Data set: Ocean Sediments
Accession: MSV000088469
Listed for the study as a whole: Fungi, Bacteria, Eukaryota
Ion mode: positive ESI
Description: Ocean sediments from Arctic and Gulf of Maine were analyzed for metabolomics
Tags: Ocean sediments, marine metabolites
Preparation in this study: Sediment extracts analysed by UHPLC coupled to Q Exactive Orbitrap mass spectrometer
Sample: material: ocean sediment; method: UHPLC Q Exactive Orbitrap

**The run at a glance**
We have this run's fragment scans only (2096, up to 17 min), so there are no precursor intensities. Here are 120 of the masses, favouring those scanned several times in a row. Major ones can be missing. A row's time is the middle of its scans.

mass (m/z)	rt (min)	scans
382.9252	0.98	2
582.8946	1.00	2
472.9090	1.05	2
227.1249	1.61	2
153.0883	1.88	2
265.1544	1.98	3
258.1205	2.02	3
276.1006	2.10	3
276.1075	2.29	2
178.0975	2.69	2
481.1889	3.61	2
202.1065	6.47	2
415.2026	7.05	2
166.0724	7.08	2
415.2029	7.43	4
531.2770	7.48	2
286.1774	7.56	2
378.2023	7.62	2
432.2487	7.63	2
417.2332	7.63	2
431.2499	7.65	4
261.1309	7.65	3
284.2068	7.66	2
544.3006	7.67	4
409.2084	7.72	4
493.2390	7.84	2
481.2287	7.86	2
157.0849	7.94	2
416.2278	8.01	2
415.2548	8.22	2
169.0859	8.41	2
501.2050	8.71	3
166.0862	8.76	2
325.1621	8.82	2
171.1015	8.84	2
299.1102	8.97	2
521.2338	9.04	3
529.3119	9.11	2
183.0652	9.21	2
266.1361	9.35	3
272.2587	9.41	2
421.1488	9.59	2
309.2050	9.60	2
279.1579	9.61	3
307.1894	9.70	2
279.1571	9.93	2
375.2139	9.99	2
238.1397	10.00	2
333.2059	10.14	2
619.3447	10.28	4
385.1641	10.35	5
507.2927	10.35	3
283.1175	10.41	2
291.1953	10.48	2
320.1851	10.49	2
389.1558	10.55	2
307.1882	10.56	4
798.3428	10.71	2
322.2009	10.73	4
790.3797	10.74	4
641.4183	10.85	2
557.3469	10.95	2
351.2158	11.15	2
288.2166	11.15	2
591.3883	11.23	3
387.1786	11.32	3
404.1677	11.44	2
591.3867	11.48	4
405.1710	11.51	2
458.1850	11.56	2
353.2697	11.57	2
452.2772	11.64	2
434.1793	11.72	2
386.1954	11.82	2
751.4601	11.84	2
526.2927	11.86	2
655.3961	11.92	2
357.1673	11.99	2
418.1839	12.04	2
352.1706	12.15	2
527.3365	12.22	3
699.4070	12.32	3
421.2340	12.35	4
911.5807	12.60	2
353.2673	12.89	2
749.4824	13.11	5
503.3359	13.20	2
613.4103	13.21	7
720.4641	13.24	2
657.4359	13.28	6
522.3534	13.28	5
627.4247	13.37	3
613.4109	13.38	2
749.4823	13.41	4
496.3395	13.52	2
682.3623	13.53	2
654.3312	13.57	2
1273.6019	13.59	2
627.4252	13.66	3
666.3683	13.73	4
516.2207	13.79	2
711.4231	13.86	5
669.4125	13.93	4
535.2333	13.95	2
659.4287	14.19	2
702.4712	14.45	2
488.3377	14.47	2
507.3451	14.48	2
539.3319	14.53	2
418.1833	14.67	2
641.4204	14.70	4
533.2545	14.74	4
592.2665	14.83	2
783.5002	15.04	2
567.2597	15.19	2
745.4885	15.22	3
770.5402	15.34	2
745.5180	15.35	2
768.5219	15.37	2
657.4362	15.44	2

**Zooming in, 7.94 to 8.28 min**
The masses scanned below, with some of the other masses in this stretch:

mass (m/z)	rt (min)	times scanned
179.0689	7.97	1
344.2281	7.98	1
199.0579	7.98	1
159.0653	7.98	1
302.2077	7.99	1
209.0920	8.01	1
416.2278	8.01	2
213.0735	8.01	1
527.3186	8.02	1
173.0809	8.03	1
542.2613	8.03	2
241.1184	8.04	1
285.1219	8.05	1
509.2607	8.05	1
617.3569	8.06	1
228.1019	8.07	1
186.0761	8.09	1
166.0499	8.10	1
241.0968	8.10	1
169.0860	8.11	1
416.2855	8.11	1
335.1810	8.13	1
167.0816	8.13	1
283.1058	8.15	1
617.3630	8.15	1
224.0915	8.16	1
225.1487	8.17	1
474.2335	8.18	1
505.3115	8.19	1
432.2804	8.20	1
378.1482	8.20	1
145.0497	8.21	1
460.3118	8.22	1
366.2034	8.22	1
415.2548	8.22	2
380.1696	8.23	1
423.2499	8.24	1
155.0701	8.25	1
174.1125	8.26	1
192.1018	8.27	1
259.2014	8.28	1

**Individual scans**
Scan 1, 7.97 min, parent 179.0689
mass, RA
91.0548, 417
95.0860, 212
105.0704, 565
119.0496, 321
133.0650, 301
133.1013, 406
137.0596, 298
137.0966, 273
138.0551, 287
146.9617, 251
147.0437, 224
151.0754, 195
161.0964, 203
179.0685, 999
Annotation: Mass differences fit CO to 151.0754, CH4O to 147.0437, C2H2O to 137.0596. By mass alone: 138.0551 C7H8NO2+, 105.0704 C8H9+, 95.0860 C7H11+, 91.0548 C7H7+. Possible markers: 91.0548 (benzyl or tropylium).

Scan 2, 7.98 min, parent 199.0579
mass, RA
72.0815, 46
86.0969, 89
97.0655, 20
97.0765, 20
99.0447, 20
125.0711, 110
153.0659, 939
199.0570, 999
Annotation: By mass alone: 153.0659 C7H9N2O2+, 125.0711 C6H9N2O+.

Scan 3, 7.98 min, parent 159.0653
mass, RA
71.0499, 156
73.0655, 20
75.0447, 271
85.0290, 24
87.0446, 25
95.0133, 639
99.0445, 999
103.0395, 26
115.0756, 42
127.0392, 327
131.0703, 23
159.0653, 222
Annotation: C7H11O4+; most likely C7H10O4 as [M+H]+. No structure assigned. (p = 0.88).
Assigned peaks:
  71.0499: C4H7O+ (C3H4O3 lost)
  75.0447: C3H7O2+ (C4H4O2 lost)
  95.0133: C5H3O2+
  99.0445: C5H7O2+ (C2H4O2 lost)
  115.0756: C6H11O2+ (CO2 lost)
  127.0392: C6H7O3+ (CH4O lost)
  159.0653: C7H11O4+ precursor
Possible structures for C7H10O4 [M+H]+ (probability):
  COC1=CC(=O)OC1(C)OC (in silico) 0.10
  methyl 1-methoxy-3-oxocyclobutane-1-carboxylate, COC(=O)C1(OC)CC(=O)C1 0.03
  2-(dimethoxymethyl)-2H-furan-5-one, COC(OC)C1C=CC(=O)O1 0.03
  other 0.84

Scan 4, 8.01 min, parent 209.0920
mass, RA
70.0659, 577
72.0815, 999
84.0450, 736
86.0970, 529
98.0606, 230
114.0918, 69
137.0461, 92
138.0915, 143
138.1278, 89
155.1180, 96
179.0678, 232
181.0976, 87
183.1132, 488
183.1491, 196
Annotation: Ion formula probably C10H13N2O3+. (p = 0.65).
Assigned peaks:
  70.0659: C4H8N+
  72.0815: C4H10N+
  84.0450: C4H6NO+
  98.0606: C5H8NO+
  138.0915: C8H12NO+ (C2HNO2 lost)
  181.0976: C9H13N2O2+ (CO lost)

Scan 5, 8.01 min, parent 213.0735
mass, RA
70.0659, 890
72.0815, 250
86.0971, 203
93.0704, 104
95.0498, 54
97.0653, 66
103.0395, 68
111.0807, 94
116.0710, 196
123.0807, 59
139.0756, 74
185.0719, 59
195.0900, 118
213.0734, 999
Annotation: By mass alone: 111.0807 C7H11O+, 103.0395 C4H7O3+, 97.0653 C6H9O+.

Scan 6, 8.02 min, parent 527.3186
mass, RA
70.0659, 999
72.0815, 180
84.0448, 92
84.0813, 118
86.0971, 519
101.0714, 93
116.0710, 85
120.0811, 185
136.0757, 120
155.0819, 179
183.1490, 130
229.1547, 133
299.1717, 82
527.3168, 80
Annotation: Ion formula probably C24H43N6O7+. This spectrum alone may not be enough to confirm it. (p = 0.66).
Assigned peaks:
  70.0659: C4H8N+
  72.0815: C4H10N+
  84.0448: C4H6NO+
  84.0813: C5H10N+
  86.0971: C5H12N+
  101.0714: C4H9N2O+
  116.0710: C5H10NO2+
  120.0811: C8H10N+
  136.0757: C8H10NO+
  155.0819: C7H11N2O2+
  183.1490: C10H19N2O+
  229.1547: C11H21N2O3+
  299.1717: C13H23N4O4+
  527.3168: C24H43N6O7+ precursor

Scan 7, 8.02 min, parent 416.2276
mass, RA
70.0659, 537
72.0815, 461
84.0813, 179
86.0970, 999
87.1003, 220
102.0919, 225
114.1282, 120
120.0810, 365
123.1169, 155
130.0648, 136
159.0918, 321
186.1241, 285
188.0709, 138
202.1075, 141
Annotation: Ion formula probably C20H34NO8+. (p = 0.64).
Assigned peaks:
  70.0659: C4H8N+
  72.0815: C4H10N+
  84.0813: C5H10N+
  86.0970: C5H12N+
  102.0919: C5H12NO+
  114.1282: C7H16N+
  120.0810: C8H10N+
  123.1169: C9H15+
  130.0648: C9H8N+
  188.0709: C11H10NO2+
  202.1075: C9H16NO4+

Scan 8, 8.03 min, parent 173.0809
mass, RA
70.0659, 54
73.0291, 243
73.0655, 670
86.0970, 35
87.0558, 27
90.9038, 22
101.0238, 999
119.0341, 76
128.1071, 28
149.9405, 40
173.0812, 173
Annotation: The ion is C8H13O4+. (p = 1.00).
Assigned peaks:
  73.0291: C3H5O2+
  73.0655: C4H9O+
  101.0238: C4H5O3+ (C4H8O lost)
  119.0341: C4H7O4+ (C4H6 lost)
  173.0812: C8H13O4+ precursor
Possible structures (probability):
  1,6-dioxecane-2,5-dione, O=C1CCC(=O)OCCCCO1 as [M+H]+ 0.08
  4-(4-hydroxybutoxy)-4-oxobutanoic acid, O=C(O)CCC(=O)OCCCCO as [M+H-H2O]+ 0.05
  other 0.87

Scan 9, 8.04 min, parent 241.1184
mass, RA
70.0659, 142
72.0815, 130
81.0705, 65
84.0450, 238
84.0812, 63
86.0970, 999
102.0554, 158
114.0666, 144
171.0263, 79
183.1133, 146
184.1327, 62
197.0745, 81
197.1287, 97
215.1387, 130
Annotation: C11H17N2O4+; most likely C11H16N2O4 as [M+H]+. No structure assigned. (p = 0.80). Likely class: Carboxylic acids and derivatives.
Assigned peaks:
  70.0659: C4H8N+
  72.0815: C4H10N+
  81.0705: C6H9+
  84.0450: C4H6NO+
  84.0812: C5H10N+
  86.0970: C5H12N+
  102.0554: C4H8NO2+
  183.1133: C9H15N2O2+ (C2H2O2 lost)
  197.1287: C10H17N2O2+ (CO2 lost)

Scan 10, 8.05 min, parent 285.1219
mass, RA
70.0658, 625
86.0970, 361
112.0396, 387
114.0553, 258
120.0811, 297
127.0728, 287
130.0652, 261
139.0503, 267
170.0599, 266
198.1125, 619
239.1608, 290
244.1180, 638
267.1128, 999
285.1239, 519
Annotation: Mass differences fit H2O to 267.1128. By mass alone: 139.0503 C6H7N2O2+, 130.0652 C9H8N+, 120.0811 C8H10N+, 114.0553 C5H8NO2+, 112.0396 C5H6NO2+, 86.0970 C5H12N+. Possible markers: 130.0652 (indole methylene), 120.0811 (phenylalanine immonium), 86.0970 (leucine or isoleucine immonium).

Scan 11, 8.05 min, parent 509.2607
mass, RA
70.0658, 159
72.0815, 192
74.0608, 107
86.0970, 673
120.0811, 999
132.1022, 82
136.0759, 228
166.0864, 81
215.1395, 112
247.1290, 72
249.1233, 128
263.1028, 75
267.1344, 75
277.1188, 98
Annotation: C24H37N4O8+; most likely C24H36N4O8 as [M+H]+. No structure assigned. (p = 0.91).
Assigned peaks:
  70.0658: C4H8N+
  72.0815: C4H10N+
  74.0608: C3H8NO+
  86.0970: C5H12N+
  120.0811: C8H10N+
  132.1022: C6H14NO2+
  136.0759: C8H10NO+
  166.0864: C9H12NO2+
  215.1395: C10H19N2O3+
  247.1290: C10H19N2O5+
  249.1233: C13H17N2O3+
  263.1028: C13H15N2O4+
  267.1344: C13H19N2O4+
  277.1188: C14H17N2O4+

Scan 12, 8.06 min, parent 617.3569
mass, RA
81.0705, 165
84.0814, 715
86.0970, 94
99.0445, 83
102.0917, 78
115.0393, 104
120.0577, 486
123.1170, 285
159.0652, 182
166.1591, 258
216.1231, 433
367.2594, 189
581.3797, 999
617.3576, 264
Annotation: By mass alone: 166.1591 C11H20N+, 123.1170 C9H15+, 115.0393 C5H7O3+, 102.0917 C5H12NO+, 99.0445 C5H7O2+, 86.0970 C5H12N+, 84.0814 C5H10N+, 81.0705 C6H9+. Possible markers: 84.0814 (lysine or pipecolate immonium).

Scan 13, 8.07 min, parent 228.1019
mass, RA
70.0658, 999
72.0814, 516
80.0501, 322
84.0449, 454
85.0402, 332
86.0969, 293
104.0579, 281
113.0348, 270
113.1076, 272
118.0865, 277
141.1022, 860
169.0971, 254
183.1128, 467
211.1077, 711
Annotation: Ion formula probably C14H14NO2+. Much of the strong signal is not assigned to this ion.

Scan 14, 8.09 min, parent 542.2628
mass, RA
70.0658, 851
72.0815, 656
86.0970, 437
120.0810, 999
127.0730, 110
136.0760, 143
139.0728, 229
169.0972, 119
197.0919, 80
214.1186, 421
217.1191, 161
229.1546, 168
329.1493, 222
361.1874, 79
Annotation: By mass alone: 169.0972 C8H13N2O2+, 136.0760 C8H10NO+, 120.0810 C8H10N+, 86.0970 C5H12N+. Possible markers: 120.0810 (phenylalanine immonium), 86.0970 (leucine or isoleucine immonium).

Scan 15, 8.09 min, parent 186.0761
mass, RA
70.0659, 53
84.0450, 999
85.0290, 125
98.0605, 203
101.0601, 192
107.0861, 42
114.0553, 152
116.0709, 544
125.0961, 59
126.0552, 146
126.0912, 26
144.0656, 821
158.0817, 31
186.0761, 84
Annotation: The ion is C8H12NO4+. (p = 1.00). Likely class: Carboxylic acids and derivatives.
Assigned peaks:
  70.0659: C4H8N+
  84.0450: C4H6NO+
  85.0290: C4H5O2+
  98.0605: C5H8NO+ (C3H4O3 lost)
  101.0601: C5H9O2+ (C3H3NO2 lost)
  114.0553: C5H8NO2+ (C3H4O2 lost)
  116.0709: C5H10NO2+ (C3H2O2 lost)
  126.0552: C6H8NO2+ (C2H4O2 lost)
  144.0656: C6H10NO3+ (C2H2O lost)
  186.0761: C8H12NO4+ precursor
Possible structures (probability):
  N2-Acetyl-aminoadipate, CC(=O)NC(CCCC(=O)O)C(=O)O as [M+H-H2O]+ 0.06
  methyl 1-acetyl-5-oxopyrrolidine-2-carboxylate, COC(=O)C1CCC(=O)N1C(C)=O as [M+H]+ 0.04
  other 0.90

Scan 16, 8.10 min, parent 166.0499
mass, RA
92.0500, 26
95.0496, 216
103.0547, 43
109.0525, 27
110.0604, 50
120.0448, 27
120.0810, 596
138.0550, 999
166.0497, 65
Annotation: The ion is C8H8NO3+. (p = 0.99).
Assigned peaks:
  95.0496: C6H7O+ (C2HNO2 lost)
  110.0604: C6H8NO+ (C2O2 lost)
  138.0550: C7H8NO2+ (CO lost)
  166.0497: C8H8NO3+ precursor
Possible structures for C8H7NO3 [M+H]+ (probability):
  2-(1-methyl-6-oxo-3-pyridinyl)-2-oxoacetaldehyde, Cn1cc(C(=O)C=O)ccc1=O 0.21
  5-Pyridoxolactone, Cc1ncc2c(c1O)COC2=O 0.04
  other 0.75

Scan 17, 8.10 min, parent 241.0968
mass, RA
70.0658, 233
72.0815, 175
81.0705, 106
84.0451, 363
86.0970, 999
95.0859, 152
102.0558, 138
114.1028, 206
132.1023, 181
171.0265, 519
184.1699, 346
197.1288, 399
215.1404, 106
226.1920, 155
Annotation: By mass alone: 132.1023 C6H14NO2+, 114.1028 C5H12N3+, 95.0859 C7H11+, 86.0970 C5H12N+, 84.0451 C4H6NO+, 81.0705 C6H9+. Possible markers: 86.0970 (leucine or isoleucine immonium), 84.0451 (glutamate or glutamine fragment).

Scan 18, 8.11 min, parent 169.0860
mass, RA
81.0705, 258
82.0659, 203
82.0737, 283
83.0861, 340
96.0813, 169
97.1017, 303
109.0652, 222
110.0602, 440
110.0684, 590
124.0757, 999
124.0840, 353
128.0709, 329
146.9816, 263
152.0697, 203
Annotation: Mass differences fit C2H4O2 to 109.0652, C3H2O3 to 83.0861. By mass alone: 128.0709 C6H10NO2+, 124.0757 C7H10NO+, 110.0602 C6H8NO+, 109.0652 C7H9O+, 97.1017 C7H13+, 96.0813 C6H10N+, 83.0861 C6H11+, 81.0705 C6H9+.

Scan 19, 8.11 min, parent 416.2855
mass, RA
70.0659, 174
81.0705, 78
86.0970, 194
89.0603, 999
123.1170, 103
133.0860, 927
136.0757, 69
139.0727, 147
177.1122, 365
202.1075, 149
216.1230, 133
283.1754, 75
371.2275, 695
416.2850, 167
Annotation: C18H42NO9+; most likely C18H38O9 as [M+NH4]+. No structure assigned. (p = 0.78). Likely class: Organooxygen compounds. A better scan would help confirm this.
Assigned peaks:
  81.0705: C6H9+
  89.0603: C4H9O2+
  123.1170: C9H15+
  133.0860: C6H13O3+
  177.1122: C8H17O4+
  202.1075: C9H16NO4+
  216.1230: C10H18NO4+
  283.1754: C12H27O7+
  371.2275: C16H35O9+ (C2H7N lost)
  416.2850: C18H42NO9+ precursor
Possible structures for C18H38O9 [M+NH4]+ (probability):
  3,6,9,12,15,18,21,24-octaoxahexacosan-1-ol, CCOCCOCCOCCOCCOCCOCCOCCOCCO 0.30
  other 0.70

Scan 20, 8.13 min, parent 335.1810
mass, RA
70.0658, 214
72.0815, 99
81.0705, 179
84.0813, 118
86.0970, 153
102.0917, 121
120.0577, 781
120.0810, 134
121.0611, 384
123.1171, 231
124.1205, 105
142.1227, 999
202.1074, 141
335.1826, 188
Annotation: By mass alone: 142.1227 C8H16NO+, 123.1171 C9H15+, 120.0810 C8H10N+, 102.0917 C5H12NO+, 86.0970 C5H12N+, 84.0813 C5H10N+, 81.0705 C6H9+. Possible markers: 86.0970 (leucine or isoleucine immonium). Tentative formulas, best first: C14H27N2O7+, score 0.48.

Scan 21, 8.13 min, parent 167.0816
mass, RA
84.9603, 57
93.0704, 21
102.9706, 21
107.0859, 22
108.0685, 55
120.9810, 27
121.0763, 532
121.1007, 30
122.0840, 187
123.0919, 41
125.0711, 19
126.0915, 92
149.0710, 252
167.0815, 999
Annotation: C8H11N2O2+; most likely C8H10N2O2 as [M+H]+. No structure assigned. (p = 0.97).
Assigned peaks:
  93.0704: C7H9+ (CH2N2O2 lost)
  108.0685: C6H8N2+•
  121.0763: C7H9N2+ (CH2O2 lost)
  122.0840: C7H10N2+•
  123.0919: C7H11N2+ (CO2 lost)
  149.0710: C8H9N2O+ (H2O lost)
  167.0815: C8H11N2O2+ precursor

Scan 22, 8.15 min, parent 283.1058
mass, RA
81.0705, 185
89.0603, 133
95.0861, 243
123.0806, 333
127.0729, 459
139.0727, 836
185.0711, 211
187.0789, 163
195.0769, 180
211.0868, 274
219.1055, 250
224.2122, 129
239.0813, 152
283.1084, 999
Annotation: By mass alone: 123.0806 C8H11O+, 95.0861 C7H11+, 89.0603 C4H9O2+, 81.0705 C6H9+. Possible markers: 89.0603 (polyethylene glycol unit).

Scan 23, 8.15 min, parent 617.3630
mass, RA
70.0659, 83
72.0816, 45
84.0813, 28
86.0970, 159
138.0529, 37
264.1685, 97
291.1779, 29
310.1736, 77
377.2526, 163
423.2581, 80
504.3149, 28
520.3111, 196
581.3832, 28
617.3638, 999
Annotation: Ion formula probably C29H50N6NaO7+. (p = 0.81).
Assigned peaks:
  70.0659: C4H8N+
  72.0816: C4H10N+
  84.0813: C5H10N+
  86.0970: C5H12N+
  138.0529: C5H9NNaO2+
  264.1685: C12H23N3NaO2+
  291.1779: C10H23N6O4+
  520.3111: C24H43N5NaO6+ (C5H7NO lost)
  617.3638: C29H50N6NaO7+ precursor

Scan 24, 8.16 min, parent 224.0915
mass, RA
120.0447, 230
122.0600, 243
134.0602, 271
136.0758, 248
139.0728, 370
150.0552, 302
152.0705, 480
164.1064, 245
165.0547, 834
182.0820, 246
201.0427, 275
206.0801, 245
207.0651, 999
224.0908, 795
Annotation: C11H14NO4+; most likely C11H13NO4 as [M+H]+. No structure assigned. (p = 0.75).
Assigned peaks:
  120.0447: C7H6NO+
  122.0600: C7H8NO+
  134.0602: C8H8NO+ (C3H6O3 lost)
  136.0758: C8H10NO+ (C3H4O3 lost)
  150.0552: C8H8NO2+ (C3H6O2 lost)
  152.0705: C8H10NO2+ (C3H4O2 lost)
  165.0547: C9H9O3+ (C2H5NO lost)
  182.0820: C9H12NO3+ (C2H2O lost)
  207.0651: C11H11O4+ (NH3 lost)
  224.0908: C11H14NO4+ precursor

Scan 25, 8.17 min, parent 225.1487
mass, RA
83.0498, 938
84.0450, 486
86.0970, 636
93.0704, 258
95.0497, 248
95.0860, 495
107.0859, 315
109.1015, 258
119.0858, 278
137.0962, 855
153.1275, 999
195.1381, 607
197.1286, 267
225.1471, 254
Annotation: Mass differences fit CH2O to 195.1381. By mass alone: 153.1275 C10H17O+, 137.0962 C9H13O+, 119.0858 C9H11+, 109.1015 C8H13+, 107.0859 C8H11+, 95.0860 C7H11+, 95.0497 C6H7O+, 93.0704 C7H9+, 86.0970 C5H12N+, 83.0498 C5H7O+. Possible markers: 86.0970 (leucine or isoleucine immonium).

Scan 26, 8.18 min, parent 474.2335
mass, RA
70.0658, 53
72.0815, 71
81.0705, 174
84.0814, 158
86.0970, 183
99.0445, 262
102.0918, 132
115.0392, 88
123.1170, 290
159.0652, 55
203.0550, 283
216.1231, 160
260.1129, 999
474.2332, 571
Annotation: Ion formula probably C22H36NO10+. (p = 0.70).
Assigned peaks:
  70.0658: C4H8N+
  72.0815: C4H10N+
  81.0705: C6H9+
  84.0814: C5H10N+
  86.0970: C5H12N+
  99.0445: C5H7O2+
  102.0918: C5H12NO+
  115.0392: C5H7O3+
  123.1170: C9H15+
  159.0652: C7H11O4+
  203.0550: C8H11O6+
  216.1231: C10H18NO4+
  260.1129: C11H18NO6+
  474.2332: C22H36NO10+ precursor

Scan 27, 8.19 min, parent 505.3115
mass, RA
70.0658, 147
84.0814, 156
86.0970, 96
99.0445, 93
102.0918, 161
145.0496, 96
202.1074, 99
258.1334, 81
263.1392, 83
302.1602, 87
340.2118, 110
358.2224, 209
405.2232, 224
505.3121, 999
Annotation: By mass alone: 145.0496 C6H9O4+, 102.0918 C5H12NO+, 99.0445 C5H7O2+, 86.0970 C5H12N+, 84.0814 C5H10N+. Possible markers: 86.0970 (leucine or isoleucine immonium), 84.0814 (lysine or pipecolate immonium). Tentative formulas, best first: C24H45N2O9+, score 0.48.

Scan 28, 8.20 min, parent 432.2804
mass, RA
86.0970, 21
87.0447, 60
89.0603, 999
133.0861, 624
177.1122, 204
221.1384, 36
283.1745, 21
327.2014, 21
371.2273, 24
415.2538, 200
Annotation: Likely Nonaethylene glycol, OCCOCCOCCOCCOCCOCCOCCOCCOCCO (C18H38O10, [M+NH4]+). (p = 0.88). Likely class: Organooxygen compounds.
Assigned peaks:
  87.0447: C4H7O2+
  89.0603: C4H9O2+ (*CCOCCO)
  133.0861: C6H13O3+ (*CCOCCOCCO)
  177.1122: C8H17O4+ (*CCOCCOCCOCCO)
  415.2538: C18H39O10+ (NH3 lost)
Possible structures for C18H38O10 [M+NH4]+ (probability):
  Nonaethylene glycol, OCCOCCOCCOCCOCCOCCOCCOCCOCCO 0.88
  other 0.12

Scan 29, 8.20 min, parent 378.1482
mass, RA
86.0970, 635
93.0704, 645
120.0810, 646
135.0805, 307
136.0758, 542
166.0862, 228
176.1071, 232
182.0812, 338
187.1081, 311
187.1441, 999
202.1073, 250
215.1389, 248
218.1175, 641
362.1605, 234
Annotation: Tentative formulas, best first: C18H24N3O4S+, score 0.75. The first would be C18H23N3O4S as [M+H]+. Under C18H24N3O4S+: fragment formulas: 218.1175 C13H16NO2+, 215.1389 C10H19N2O3+, 202.1073 C9H16NO4+, 187.1441 C9H19N2O2+, 187.1081 C8H15N2O3+, 182.0812 C9H12NO3+, 176.1071 C11H14NO+, 166.0862 C9H12NO2+, 136.0758 C8H10NO+, 135.0805 C9H11O+, 120.0810 C8H10N+, 93.0704 C7H9+, 86.0970 C5H12N+.

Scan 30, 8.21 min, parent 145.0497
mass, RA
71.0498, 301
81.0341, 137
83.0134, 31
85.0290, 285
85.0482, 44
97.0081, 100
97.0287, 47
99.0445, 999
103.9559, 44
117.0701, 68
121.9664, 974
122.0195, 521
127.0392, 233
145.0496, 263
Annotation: The ion is C6H9O4+. (p = 1.00).
Assigned peaks:
  71.0498: C4H7O+ (C2H2O3 lost)
  81.0341: C5H5O+ (CH2O2 + H2O lost)
  85.0290: C4H5O2+ (C2H4O2 lost)
  97.0287: C5H5O2+ (CH4O2 lost)
  99.0445: C5H7O2+ (CH2O2 lost)
  127.0392: C6H7O3+ (H2O lost)
  145.0496: C6H9O4+ precursor

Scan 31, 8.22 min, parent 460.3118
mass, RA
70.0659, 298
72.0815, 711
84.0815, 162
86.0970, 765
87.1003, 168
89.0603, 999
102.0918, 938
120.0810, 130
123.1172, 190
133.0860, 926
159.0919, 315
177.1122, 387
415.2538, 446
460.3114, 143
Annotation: Ion formula probably C20H46NO10+. A better scan would help confirm this. (p = 0.75).
Assigned peaks:
  89.0603: C4H9O2+
  123.1172: C9H15+
  133.0860: C6H13O3+
  177.1122: C8H17O4+
  415.2538: C18H39O10+ (C2H7N lost)
  460.3114: C20H46NO10+ precursor

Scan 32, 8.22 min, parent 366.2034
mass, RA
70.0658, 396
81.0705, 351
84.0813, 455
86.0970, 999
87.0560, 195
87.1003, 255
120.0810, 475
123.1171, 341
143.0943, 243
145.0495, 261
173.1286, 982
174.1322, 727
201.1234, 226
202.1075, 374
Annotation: By mass alone: 173.1286 C8H17N2O2+, 123.1171 C9H15+, 120.0810 C8H10N+, 86.0970 C5H12N+, 84.0813 C5H10N+, 81.0705 C6H9+. Possible markers: 120.0810 (phenylalanine immonium), 86.0970 (leucine or isoleucine immonium), 84.0813 (lysine or pipecolate immonium).

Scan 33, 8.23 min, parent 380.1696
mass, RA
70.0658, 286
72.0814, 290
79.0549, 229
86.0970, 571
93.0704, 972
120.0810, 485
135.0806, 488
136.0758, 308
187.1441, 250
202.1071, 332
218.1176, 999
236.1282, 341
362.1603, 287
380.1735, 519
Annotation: Mass differences fit H2O to 362.1603, C6H10O5 to 218.1176. Tentative formulas, best first: C19H26NO7+, score 0.87. The first would be C19H25NO7 as [M+H]+. Under C19H26NO7+: fragments: 362.1603 C19H24NO6+, 236.1282 C13H18NO3+, 218.1176 C13H16NO2+, 202.1071 C9H16NO4+, 136.0758 C8H10NO+, 135.0806 C9H11O+, 120.0810 C8H10N+, 93.0704 C7H9+, 86.0970 C5H12N+, 79.0549 C6H7+, 72.0814 C4H10N+, 70.0658 C4H8N+.

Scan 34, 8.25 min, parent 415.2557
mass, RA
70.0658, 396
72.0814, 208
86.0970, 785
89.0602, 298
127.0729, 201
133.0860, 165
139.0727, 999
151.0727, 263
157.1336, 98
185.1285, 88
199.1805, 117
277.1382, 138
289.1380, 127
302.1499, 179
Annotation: Elutes with scan 28, and together they fit one molecule, C18H38O10, as [M+NH4]+ there and [M+H]+ here. From this scan alone: By mass alone: 157.1336 C8H17N2O+, 133.0860 C6H13O3+, 89.0602 C4H9O2+, 86.0970 C5H12N+, 72.0814 C4H10N+. Possible markers: 133.0860 (polyethylene glycol unit), 89.0602 (polyethylene glycol unit), 86.0970 (leucine or isoleucine immonium).

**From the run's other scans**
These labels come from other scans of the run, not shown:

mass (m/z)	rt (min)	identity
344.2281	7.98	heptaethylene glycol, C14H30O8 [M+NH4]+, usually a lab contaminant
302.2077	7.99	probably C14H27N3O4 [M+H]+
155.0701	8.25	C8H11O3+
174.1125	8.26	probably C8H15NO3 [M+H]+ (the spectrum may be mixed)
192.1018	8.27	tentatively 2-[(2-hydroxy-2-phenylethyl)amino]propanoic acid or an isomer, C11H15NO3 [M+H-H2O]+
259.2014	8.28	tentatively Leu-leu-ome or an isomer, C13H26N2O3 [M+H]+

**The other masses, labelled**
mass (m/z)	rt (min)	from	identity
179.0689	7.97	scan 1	unlabelled
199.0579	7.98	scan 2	unlabelled
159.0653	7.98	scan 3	probably C7H10O4 [M+H]+
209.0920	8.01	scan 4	tentatively C10H13N2O3+
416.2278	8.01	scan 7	tentatively C20H34NO8+
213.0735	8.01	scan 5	unlabelled
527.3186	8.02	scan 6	tentatively C24H43N6O7+
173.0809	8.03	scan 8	C8H13O4+
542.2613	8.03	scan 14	unlabelled
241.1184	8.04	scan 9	probably C11H16N2O4 [M+H]+
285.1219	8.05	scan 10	unlabelled
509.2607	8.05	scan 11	probably C24H36N4O8 [M+H]+
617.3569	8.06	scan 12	unlabelled
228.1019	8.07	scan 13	tentatively C14H14NO2+ (the spectrum may be mixed)
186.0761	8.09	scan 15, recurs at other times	C8H12NO4+ (perhaps background, or a peak's tail)
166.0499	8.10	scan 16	C8H8NO3+
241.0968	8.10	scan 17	unlabelled
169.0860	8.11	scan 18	unlabelled
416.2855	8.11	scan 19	probably C18H38O9 [M+NH4]+
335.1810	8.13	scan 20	unlabelled
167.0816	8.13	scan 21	probably C8H10N2O2 [M+H]+
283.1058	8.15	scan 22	unlabelled
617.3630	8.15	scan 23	tentatively C29H50N6NaO7+
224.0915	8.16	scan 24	probably C11H13NO4 [M+H]+
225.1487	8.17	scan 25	unlabelled
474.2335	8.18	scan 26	tentatively C22H36NO10+
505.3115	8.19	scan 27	unlabelled
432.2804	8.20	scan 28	likely Nonaethylene glycol, C18H38O10 [M+NH4]+, usually a lab contaminant
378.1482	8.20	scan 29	unlabelled
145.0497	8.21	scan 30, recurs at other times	C6H9O4+ (perhaps background, or a peak's tail)
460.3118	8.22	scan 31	tentatively C20H46NO10+
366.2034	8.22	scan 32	unlabelled
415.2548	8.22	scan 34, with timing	probably [M+H]+ of the molecule that gives 432.2804 (likely Nonaethylene glycol), usually a lab contaminant
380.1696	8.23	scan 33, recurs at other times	unlabelled (perhaps background, or a peak's tail)
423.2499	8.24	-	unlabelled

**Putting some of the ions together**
- At 8.20 min, 2 masses probably come from one molecule, likely Nonaethylene glycol (C18H38O10), usually a lab contaminant: 432.2804 [M+NH4]+ and 415.2548 [M+H]+.